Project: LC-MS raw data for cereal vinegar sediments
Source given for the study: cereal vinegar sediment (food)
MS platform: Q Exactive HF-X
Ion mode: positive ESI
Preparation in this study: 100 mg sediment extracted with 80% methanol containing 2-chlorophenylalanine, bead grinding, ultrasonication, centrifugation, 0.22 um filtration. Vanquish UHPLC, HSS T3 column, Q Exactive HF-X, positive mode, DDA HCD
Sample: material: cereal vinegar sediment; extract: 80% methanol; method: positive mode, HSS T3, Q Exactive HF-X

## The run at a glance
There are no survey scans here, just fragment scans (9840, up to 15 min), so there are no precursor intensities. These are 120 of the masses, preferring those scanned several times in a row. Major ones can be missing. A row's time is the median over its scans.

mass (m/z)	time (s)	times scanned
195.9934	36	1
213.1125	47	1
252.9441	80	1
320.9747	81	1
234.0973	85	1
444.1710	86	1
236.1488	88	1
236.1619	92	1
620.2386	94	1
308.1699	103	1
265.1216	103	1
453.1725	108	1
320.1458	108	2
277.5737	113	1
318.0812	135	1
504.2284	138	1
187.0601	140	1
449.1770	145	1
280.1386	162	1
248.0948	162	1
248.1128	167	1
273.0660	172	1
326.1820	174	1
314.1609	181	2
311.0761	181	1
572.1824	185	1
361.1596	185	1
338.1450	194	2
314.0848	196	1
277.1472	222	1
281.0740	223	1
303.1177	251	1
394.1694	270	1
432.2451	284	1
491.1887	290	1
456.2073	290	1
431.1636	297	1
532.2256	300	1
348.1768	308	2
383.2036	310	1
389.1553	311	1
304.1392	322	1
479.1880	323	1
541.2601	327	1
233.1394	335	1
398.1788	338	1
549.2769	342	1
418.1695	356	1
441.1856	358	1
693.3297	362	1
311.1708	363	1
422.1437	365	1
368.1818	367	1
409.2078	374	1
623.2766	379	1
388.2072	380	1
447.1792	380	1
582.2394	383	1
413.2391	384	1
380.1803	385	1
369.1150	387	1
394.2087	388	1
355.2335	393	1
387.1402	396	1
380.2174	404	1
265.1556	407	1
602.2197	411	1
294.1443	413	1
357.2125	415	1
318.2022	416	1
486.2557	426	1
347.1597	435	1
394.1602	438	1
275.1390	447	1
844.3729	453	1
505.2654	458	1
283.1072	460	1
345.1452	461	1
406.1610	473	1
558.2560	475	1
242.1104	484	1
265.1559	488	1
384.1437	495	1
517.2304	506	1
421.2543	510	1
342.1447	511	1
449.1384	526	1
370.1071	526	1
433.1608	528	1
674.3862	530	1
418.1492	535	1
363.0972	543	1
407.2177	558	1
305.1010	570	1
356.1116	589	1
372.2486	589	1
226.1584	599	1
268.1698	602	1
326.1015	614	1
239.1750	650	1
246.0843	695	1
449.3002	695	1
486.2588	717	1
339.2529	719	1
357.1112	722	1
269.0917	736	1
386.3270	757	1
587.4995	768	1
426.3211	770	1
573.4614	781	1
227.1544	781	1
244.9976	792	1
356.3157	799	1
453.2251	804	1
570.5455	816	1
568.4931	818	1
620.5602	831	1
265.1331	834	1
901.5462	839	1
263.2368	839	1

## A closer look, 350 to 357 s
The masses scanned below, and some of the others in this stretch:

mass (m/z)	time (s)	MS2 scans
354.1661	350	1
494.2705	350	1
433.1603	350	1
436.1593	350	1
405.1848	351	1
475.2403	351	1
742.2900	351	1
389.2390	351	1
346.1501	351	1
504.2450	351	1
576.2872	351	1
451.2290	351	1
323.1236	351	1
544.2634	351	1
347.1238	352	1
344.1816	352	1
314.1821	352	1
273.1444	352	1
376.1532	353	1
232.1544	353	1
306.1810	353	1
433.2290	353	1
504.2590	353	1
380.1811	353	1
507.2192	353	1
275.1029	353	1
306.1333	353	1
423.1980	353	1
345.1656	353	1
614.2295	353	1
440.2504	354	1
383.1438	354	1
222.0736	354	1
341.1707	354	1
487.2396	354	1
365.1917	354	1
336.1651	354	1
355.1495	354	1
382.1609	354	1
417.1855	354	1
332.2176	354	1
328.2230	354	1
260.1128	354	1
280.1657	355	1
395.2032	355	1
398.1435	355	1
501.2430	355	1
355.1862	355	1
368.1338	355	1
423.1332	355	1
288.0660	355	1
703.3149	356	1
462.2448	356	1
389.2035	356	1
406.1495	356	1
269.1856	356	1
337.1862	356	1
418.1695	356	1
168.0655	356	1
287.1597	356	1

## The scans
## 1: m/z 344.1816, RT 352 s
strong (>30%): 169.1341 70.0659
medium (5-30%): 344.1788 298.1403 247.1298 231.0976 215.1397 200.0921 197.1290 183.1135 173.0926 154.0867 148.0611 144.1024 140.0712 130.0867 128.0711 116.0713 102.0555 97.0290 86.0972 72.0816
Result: Tentatively Pro-Val-Glu, CC(C)C(NC(=O)C1CCCN1)C(=O)NC(CCC(=O)O)C(=O)O or a related isomer (C15H25N3O6, [M+H]+).
Peaks:
70.0659 C4H8N+
72.0816 C4H10N+
86.0972 C5H12N+
97.0290 C5H5O2+
102.0555 C4H8NO2+
116.0713 C5H10NO2+
128.0711 C6H10NO2+
130.0867 C6H12NO2+
140.0712 C7H10NO2+
144.1024 C7H14NO2+
148.0611 C5H10NO4+
154.0867 C8H12NO2+
169.1341 C9H17N2O+
173.0926 C7H13N2O3+
183.1135 C9H15N2O2+
197.1290 C10H17N2O2+
200.0921 C9H14NO4+
215.1397 C10H19N2O3+
247.1298 C10H19N2O5+ (C5H7NO lost)
298.1403 C13H20N3O5+ (C2H6O lost)

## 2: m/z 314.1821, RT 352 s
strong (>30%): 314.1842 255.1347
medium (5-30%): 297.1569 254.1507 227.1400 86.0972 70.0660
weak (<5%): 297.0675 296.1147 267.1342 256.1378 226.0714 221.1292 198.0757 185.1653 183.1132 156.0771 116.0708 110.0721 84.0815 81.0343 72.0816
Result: Best ion formula, uncertain: C13H24N5O4+.
Peaks:
70.0660 C4H8N+
72.0816 C4H10N+
84.0815 C5H10N+
86.0972 C5H12N+
110.0721 C5H8N3+
185.1653 C10H21N2O+
221.1292 C12H17N2O2+ (CH7N3O2 lost)
227.1400 C11H19N2O3+ (C2H5N3O lost)
254.1507 C12H20N3O3+ (CH4N2O lost)
255.1347 C12H19N2O4+ (CH5N3 lost)
297.1569 C13H21N4O4+ (NH3 lost)
314.1842 C13H24N5O4+ precursor

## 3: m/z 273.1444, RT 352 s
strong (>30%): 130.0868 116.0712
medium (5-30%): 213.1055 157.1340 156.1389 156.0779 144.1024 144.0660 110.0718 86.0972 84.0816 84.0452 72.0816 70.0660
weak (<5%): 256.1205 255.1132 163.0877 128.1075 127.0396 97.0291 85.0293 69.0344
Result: C12H21N2O5+; most likely C12H20N2O5 as [M+H]+. No structure assigned. Likely class: Carboxylic acids and derivatives.
Peaks:
69.0344 C4H5O+
70.0660 C4H8N+
72.0816 C4H10N+
84.0452 C4H6NO+
84.0816 C5H10N+
86.0972 C5H12N+
97.0291 C5H5O2+
116.0712 C5H10NO2+
128.1075 C7H14NO+
130.0868 C6H12NO2+
144.0660 C6H10NO3+
144.1024 C7H14NO2+
156.1389 C9H18NO+
157.1340 C8H17N2O+
163.0877 C9H11N2O+

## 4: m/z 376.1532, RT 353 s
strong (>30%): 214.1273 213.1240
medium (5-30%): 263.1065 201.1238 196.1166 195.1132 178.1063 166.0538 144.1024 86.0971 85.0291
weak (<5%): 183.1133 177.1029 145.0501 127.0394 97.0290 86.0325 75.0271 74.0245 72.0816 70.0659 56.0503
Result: By mass alone: 144.1024 C7H14NO2+, 86.0971 C5H12N+, 85.0291 C4H5O2+. Candidate ion formulas, none certain: C15H26N3O6S+, score 0.50.

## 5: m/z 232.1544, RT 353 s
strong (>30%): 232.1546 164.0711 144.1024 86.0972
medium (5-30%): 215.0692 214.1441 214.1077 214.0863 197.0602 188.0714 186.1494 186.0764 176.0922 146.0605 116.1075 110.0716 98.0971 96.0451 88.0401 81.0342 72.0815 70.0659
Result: Composition C11H22NO4+; not identified further. Likely class: Carboxylic acids and derivatives.
Peaks:
70.0659 C4H8N+
72.0815 C4H10N+
81.0342 C5H5O+
86.0972 C5H12N+
88.0401 C3H6NO2+
96.0451 C5H6NO+
98.0971 C6H12N+
116.1075 C6H14NO+
144.1024 C7H14NO2+ (C4H8O2 lost)
176.0922 C7H14NO4+ (C4H8 lost)
186.1494 C10H20NO2+ (CH2O2 lost)
214.1441 C11H20NO3+ (H2O lost)
232.1546 C11H22NO4+ precursor

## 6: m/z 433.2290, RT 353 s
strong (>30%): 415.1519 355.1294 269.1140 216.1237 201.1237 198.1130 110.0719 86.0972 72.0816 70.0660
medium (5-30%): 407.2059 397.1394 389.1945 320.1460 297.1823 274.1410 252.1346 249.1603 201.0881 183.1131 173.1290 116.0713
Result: Best ion formula, uncertain: C18H33N4O8+.
Candidates for C18H32N4O8 [M+H]+, with the chance of each:
O=C(O)CN1CCCN(CC(=O)O)CCN(CC(=O)O)CCCN(CC(=O)O)CC1 38%
none of these 62%
Peaks:
70.0660 C4H8N+
72.0816 C4H10N+
86.0972 C5H12N+
110.0719 C5H8N3+
116.0713 C5H10NO2+
173.1290 C8H17N2O2+
183.1131 C9H15N2O2+
198.1130 C10H16NO3+
201.0881 C8H13N2O4+
201.1237 C9H17N2O3+
216.1237 C10H18NO4+
249.1603 C14H21N2O2+
252.1346 C12H18N3O3+
269.1140 C12H17N2O5+
274.1410 C11H20N3O5+
297.1823 C15H25N2O4+
320.1460 C12H22N3O7+
389.1945 C17H29N2O8+ (CH4N2 lost)

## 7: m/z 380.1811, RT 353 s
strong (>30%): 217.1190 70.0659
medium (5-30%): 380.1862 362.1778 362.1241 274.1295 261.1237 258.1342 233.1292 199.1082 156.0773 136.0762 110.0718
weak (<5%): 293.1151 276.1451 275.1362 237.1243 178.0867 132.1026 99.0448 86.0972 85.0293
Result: Candidate ion formulas, none certain: C18H26N3O6+, score 0.58. If right, neutral C18H25N3O6, [M+H]+. If C18H26N3O6+: fragment formulas: 274.1295 C12H20NO6+, 261.1237 C14H17N2O3+, 258.1342 C12H20NO5+, 233.1292 C13H17N2O2+, 217.1190 C9H17N2O4+, 199.1082 C9H15N2O3+, 156.0773 C6H10N3O2+, 136.0762 C8H10NO+, 110.0718 C5H8N3+, 86.0972 C5H12N+, 70.0659 C4H8N+.

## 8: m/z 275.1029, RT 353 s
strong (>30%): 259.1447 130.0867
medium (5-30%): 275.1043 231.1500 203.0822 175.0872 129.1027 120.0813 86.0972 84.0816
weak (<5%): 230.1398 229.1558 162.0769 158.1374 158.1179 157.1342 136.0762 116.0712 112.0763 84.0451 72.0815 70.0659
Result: By mass alone: 120.0813 C8H10N+, 86.0972 C5H12N+, 84.0816 C5H10N+.

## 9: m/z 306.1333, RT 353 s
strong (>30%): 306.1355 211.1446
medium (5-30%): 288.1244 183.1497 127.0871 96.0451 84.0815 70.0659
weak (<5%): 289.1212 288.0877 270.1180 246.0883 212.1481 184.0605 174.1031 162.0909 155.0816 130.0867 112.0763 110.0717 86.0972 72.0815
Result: Best ion formula, uncertain: C16H20NO5+. This scan alone may not settle the call.

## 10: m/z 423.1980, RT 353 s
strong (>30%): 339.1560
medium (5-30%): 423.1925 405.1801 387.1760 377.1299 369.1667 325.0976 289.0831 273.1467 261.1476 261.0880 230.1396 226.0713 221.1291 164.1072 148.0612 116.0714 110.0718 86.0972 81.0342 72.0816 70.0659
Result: By mass alone: 148.0612 C5H10NO4+, 116.0714 C5H10NO2+, 110.0718 C5H8N3+, 86.0972 C5H12N+, 81.0342 C5H5O+, 72.0816 C4H10N+, 70.0659 C4H8N+. Possible markers: 86.0972 (leucine or isoleucine immonium), 70.0659 (proline immonium).

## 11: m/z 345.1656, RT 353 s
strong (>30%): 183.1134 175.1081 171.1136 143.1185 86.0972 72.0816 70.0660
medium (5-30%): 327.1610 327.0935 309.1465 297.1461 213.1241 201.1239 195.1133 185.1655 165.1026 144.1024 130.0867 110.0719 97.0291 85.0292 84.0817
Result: Precursor loses 2 H2O to 309.1465, C5H8O4 to 213.1241, C6H10O5 to 183.1134, C6H12O6 to 165.1026. Candidate ion formulas, none certain: C15H25N2O7+, score 0.71. If right, neutral C15H24N2O7, [M+H]+. If C15H25N2O7+: fragments: 309.1465 C15H21N2O5+, 297.1461 C14H21N2O5+, 213.1241 C10H17N2O3+, 201.1239 C9H17N2O3+, 195.1133 C10H15N2O2+, 185.1655 C10H21N2O+, 183.1134 C9H15N2O2+, 175.1081 C7H15N2O3+, 171.1136 C8H15N2O2+, 165.1026 C9H13N2O+, 144.1024 C7H14NO2+, 143.1185 C7H15N2O+, 130.0867 C6H12NO2+, 97.0291 C5H5O2+, 86.0972 C5H12N+, 85.0292 C4H5O2+, 84.0817 C5H10N+, 72.0816 C4H10N+, 70.0660 C4H8N+.

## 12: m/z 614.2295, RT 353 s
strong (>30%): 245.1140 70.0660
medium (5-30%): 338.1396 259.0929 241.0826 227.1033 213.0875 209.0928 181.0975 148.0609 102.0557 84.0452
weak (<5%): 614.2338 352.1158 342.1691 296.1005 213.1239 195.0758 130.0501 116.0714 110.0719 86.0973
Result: By mass alone: 148.0609 C5H10NO4+, 102.0557 C4H8NO2+, 84.0452 C4H6NO+, 70.0660 C4H8N+. Possible markers: 70.0660 (proline immonium).

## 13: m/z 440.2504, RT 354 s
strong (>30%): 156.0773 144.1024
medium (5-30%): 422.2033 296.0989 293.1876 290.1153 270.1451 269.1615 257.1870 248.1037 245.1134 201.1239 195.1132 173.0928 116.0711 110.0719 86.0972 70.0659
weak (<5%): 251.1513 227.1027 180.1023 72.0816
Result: C20H34N5O6+; most likely C20H33N5O6 as [M+H]+. No structure assigned.
Peaks:
70.0659 C4H8N+
72.0816 C4H10N+
86.0972 C5H12N+
110.0719 C5H8N3+
116.0711 C5H10NO2+
144.1024 C7H14NO2+
156.0773 C6H10N3O2+
173.0928 C7H13N2O3+
180.1023 C10H14NO2+
195.1132 C10H15N2O2+
201.1239 C9H17N2O3+
245.1134 C10H17N2O5+
248.1037 C12H14N3O3+
251.1513 C12H19N4O2+
257.1870 C13H25N2O3+
269.1615 C12H21N4O3+
270.1451 C12H20N3O4+
293.1876 C16H25N2O3+

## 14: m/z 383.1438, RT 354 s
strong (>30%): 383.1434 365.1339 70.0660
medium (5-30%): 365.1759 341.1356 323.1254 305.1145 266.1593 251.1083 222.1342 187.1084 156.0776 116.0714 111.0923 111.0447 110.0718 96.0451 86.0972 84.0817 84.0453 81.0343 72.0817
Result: Precursor loses H2O to 365.1339, C2H2O to 341.1356, C2H4O2 to 323.1254. By mass alone: 156.0776 C6H10N3O2+, 116.0714 C5H10NO2+, 111.0923 C6H11N2+, 111.0447 C6H7O2+, 110.0718 C5H8N3+, 96.0451 C5H6NO+, 86.0972 C5H12N+, 84.0817 C5H10N+, 84.0453 C4H6NO+, 81.0343 C5H5O+, 70.0660 C4H8N+. Possible markers: 110.0718 (histidine immonium), 86.0972 (leucine or isoleucine immonium), 84.0817 (lysine or pipecolate immonium).

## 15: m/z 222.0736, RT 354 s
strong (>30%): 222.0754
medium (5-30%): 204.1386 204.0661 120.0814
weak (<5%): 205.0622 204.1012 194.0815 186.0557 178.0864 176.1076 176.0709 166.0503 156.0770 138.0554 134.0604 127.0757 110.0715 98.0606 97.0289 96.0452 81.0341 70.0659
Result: By mass alone: 156.0770 C6H10N3O2+, 138.0554 C7H8NO2+, 127.0757 C7H11O2+, 120.0814 C8H10N+, 110.0715 C5H8N3+, 98.0606 C5H8NO+, 97.0289 C5H5O2+, 96.0452 C5H6NO+, 81.0341 C5H5O+, 70.0659 C4H8N+. Possible markers: 120.0814 (phenylalanine immonium), 70.0659 (proline immonium).

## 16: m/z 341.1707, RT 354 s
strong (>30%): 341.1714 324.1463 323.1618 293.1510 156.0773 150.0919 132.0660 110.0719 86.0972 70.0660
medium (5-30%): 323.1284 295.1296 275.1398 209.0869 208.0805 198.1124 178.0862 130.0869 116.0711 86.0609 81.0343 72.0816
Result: C16H25N2O6+; most likely C16H24N2O6 as [M+H]+. No structure assigned.
Peaks:
70.0660 C4H8N+
72.0816 C4H10N+
81.0343 C5H5O+
86.0609 C4H8NO+
86.0972 C5H12N+
116.0711 C5H10NO2+
130.0869 C6H12NO2+
132.0660 C5H10NO3+
150.0919 C9H12NO+
178.0862 C10H12NO2+
275.1398 C15H19N2O3+
293.1510 C15H21N2O4+ (CH4O2 lost)
295.1296 C14H19N2O5+ (C2H6O lost)
323.1618 C16H23N2O5+ (H2O lost)
324.1463 C16H22NO6+ (NH3 lost)
341.1714 C16H25N2O6+ precursor

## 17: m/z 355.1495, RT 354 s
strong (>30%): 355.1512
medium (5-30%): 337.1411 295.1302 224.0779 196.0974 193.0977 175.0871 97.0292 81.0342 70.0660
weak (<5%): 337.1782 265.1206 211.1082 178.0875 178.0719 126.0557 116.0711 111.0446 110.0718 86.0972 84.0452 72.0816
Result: Best ion formula, uncertain: C16H23N2O7+. This scan alone may not settle the call.
Peaks:
70.0660 C4H8N+
72.0816 C4H10N+
81.0342 C5H5O+
84.0452 C4H6NO+
86.0972 C5H12N+
97.0292 C5H5O2+
111.0446 C6H7O2+
116.0711 C5H10NO2+
126.0557 C6H8NO2+
175.0871 C10H11N2O+
178.0719 C6H12NO5+
178.0875 C10H12NO2+
193.0977 C10H13N2O2+
196.0974 C10H14NO3+
211.1082 C10H15N2O3+
224.0779 C7H14NO7+
295.1302 C14H19N2O5+ (C2H4O2 lost)
337.1411 C16H21N2O6+ (H2O lost)
355.1512 C16H23N2O7+ precursor

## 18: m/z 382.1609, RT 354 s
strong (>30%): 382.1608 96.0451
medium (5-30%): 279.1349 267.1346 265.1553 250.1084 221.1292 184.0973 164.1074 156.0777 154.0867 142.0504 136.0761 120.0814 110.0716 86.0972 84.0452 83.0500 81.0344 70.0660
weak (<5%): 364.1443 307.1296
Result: Precursor loses C2H5NO2 to 307.1296. Candidate ion formulas, none certain: C17H24N3O7+, score 0.86. If right, neutral C17H23N3O7, [M+H]+. If C17H24N3O7+: assigned ions: 307.1296 C15H19N2O5+, 279.1349 C14H19N2O4+, 267.1346 C13H19N2O4+, 265.1553 C14H21N2O3+, 250.1084 C13H16NO4+, 221.1292 C12H17N2O2+, 184.0973 C9H14NO3+, 164.1074 C10H14NO+, 156.0777 C6H10N3O2+, 154.0867 C8H12NO2+, 142.0504 C6H8NO3+, 136.0761 C8H10NO+, 120.0814 C8H10N+, 110.0716 C5H8N3+, 96.0451 C5H6NO+, 86.0972 C5H12N+, 84.0452 C4H6NO+, 83.0500 C5H7O+, 81.0344 C5H5O+, 70.0660 C4H8N+.

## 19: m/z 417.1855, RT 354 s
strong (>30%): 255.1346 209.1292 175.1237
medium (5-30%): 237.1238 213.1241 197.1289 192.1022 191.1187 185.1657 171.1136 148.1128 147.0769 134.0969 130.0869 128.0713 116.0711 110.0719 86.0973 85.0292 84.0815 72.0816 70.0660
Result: Precursor loses C6H10O5 to 255.1346. By mass alone: 171.1136 C8H15N2O2+, 148.1128 C10H14N+, 147.0769 C5H11N2O3+, 134.0969 C9H12N+, 130.0869 C6H12NO2+, 128.0713 C6H10NO2+, 116.0711 C5H10NO2+, 110.0719 C5H8N3+, 86.0973 C5H12N+, 85.0292 C4H5O2+, 84.0815 C5H10N+, 72.0816 C4H10N+, 70.0660 C4H8N+. Possible markers: 86.0973 (leucine or isoleucine immonium), 70.0660 (proline immonium). Candidate ion formulas, none certain: C18H29N2O9+, score 0.10.

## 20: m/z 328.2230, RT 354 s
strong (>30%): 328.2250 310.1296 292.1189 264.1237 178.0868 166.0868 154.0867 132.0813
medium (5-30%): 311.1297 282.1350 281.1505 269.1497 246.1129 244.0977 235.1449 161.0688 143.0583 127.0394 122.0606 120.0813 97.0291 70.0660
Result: Precursor loses C3H9N to 269.1497. By mass alone: 154.0867 C8H12NO2+, 127.0394 C6H7O3+, 122.0606 C7H8NO+, 120.0813 C8H10N+, 97.0291 C5H5O2+, 70.0660 C4H8N+. Possible markers: 120.0813 (phenylalanine immonium).

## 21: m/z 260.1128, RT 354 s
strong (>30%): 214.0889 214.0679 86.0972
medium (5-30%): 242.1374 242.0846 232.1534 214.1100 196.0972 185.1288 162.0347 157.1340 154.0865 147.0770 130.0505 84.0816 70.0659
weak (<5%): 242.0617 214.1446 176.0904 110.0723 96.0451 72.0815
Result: C11H18NO6+; most likely C11H17NO6 as [M+H]+. No structure assigned.

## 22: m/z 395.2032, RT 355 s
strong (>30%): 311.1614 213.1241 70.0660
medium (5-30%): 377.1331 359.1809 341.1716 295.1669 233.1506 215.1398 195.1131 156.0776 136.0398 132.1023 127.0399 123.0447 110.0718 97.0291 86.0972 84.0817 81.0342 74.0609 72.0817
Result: Precursor loses C6H10O5 to 233.1506, C6H12O6 to 215.1398. By mass alone: 156.0776 C6H10N3O2+, 132.1023 C6H14NO2+, 127.0399 C6H7O3+, 123.0447 C7H7O2+, 110.0718 C5H8N3+, 97.0291 C5H5O2+, 86.0972 C5H12N+, 81.0342 C5H5O+, 74.0609 C3H8NO+, 72.0817 C4H10N+, 70.0660 C4H8N+. Possible markers: 110.0718 (histidine immonium), 86.0972 (leucine or isoleucine immonium), 70.0660 (proline immonium). Candidate ion formulas, none certain: C17H35N2O4S2+, score 0.10; C17H27N6O5+, score 0.10.

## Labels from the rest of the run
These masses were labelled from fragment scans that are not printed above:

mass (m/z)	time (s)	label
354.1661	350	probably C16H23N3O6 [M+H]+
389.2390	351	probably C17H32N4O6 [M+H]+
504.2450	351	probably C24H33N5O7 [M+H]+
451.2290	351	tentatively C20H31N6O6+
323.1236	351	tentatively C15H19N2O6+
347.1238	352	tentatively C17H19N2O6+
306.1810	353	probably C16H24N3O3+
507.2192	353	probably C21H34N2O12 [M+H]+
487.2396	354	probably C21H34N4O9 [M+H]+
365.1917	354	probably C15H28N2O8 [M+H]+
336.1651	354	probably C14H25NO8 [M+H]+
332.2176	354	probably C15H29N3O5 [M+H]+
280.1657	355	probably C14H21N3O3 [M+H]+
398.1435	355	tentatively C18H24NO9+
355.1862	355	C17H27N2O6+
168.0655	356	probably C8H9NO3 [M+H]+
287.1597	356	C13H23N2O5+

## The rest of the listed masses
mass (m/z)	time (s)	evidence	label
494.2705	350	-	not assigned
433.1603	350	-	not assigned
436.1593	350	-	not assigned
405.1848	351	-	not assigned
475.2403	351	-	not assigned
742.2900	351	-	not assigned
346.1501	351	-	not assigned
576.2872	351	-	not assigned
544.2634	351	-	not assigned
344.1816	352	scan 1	tentatively Pro-Val-Glu or an isomer, C15H25N3O6 [M+H]+
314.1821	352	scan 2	tentatively C13H24N5O4+
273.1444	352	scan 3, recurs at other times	probably C12H20N2O5 [M+H]+ (perhaps background, or a peak's tail)
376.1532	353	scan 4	not assigned
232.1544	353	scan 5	C11H22NO4+
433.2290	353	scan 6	tentatively C18H33N4O8+
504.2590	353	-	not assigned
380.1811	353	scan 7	not assigned
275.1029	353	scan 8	not assigned
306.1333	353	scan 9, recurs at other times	tentatively C16H20NO5+ (perhaps background, or a peak's tail)
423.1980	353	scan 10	not assigned
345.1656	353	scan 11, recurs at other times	not assigned (perhaps background, or a peak's tail)
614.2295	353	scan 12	not assigned
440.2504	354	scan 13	probably C20H33N5O6 [M+H]+
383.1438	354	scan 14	not assigned
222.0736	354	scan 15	not assigned
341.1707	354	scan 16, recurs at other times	probably C16H24N2O6 [M+H]+ (perhaps background, or a peak's tail)
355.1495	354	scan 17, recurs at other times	tentatively C16H23N2O7+ (perhaps background, or a peak's tail)
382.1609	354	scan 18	not assigned
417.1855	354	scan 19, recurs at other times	not assigned (perhaps background, or a peak's tail)
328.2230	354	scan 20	not assigned
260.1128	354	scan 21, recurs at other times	probably C11H17NO6 [M+H]+ (perhaps background, or a peak's tail)
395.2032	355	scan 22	not assigned
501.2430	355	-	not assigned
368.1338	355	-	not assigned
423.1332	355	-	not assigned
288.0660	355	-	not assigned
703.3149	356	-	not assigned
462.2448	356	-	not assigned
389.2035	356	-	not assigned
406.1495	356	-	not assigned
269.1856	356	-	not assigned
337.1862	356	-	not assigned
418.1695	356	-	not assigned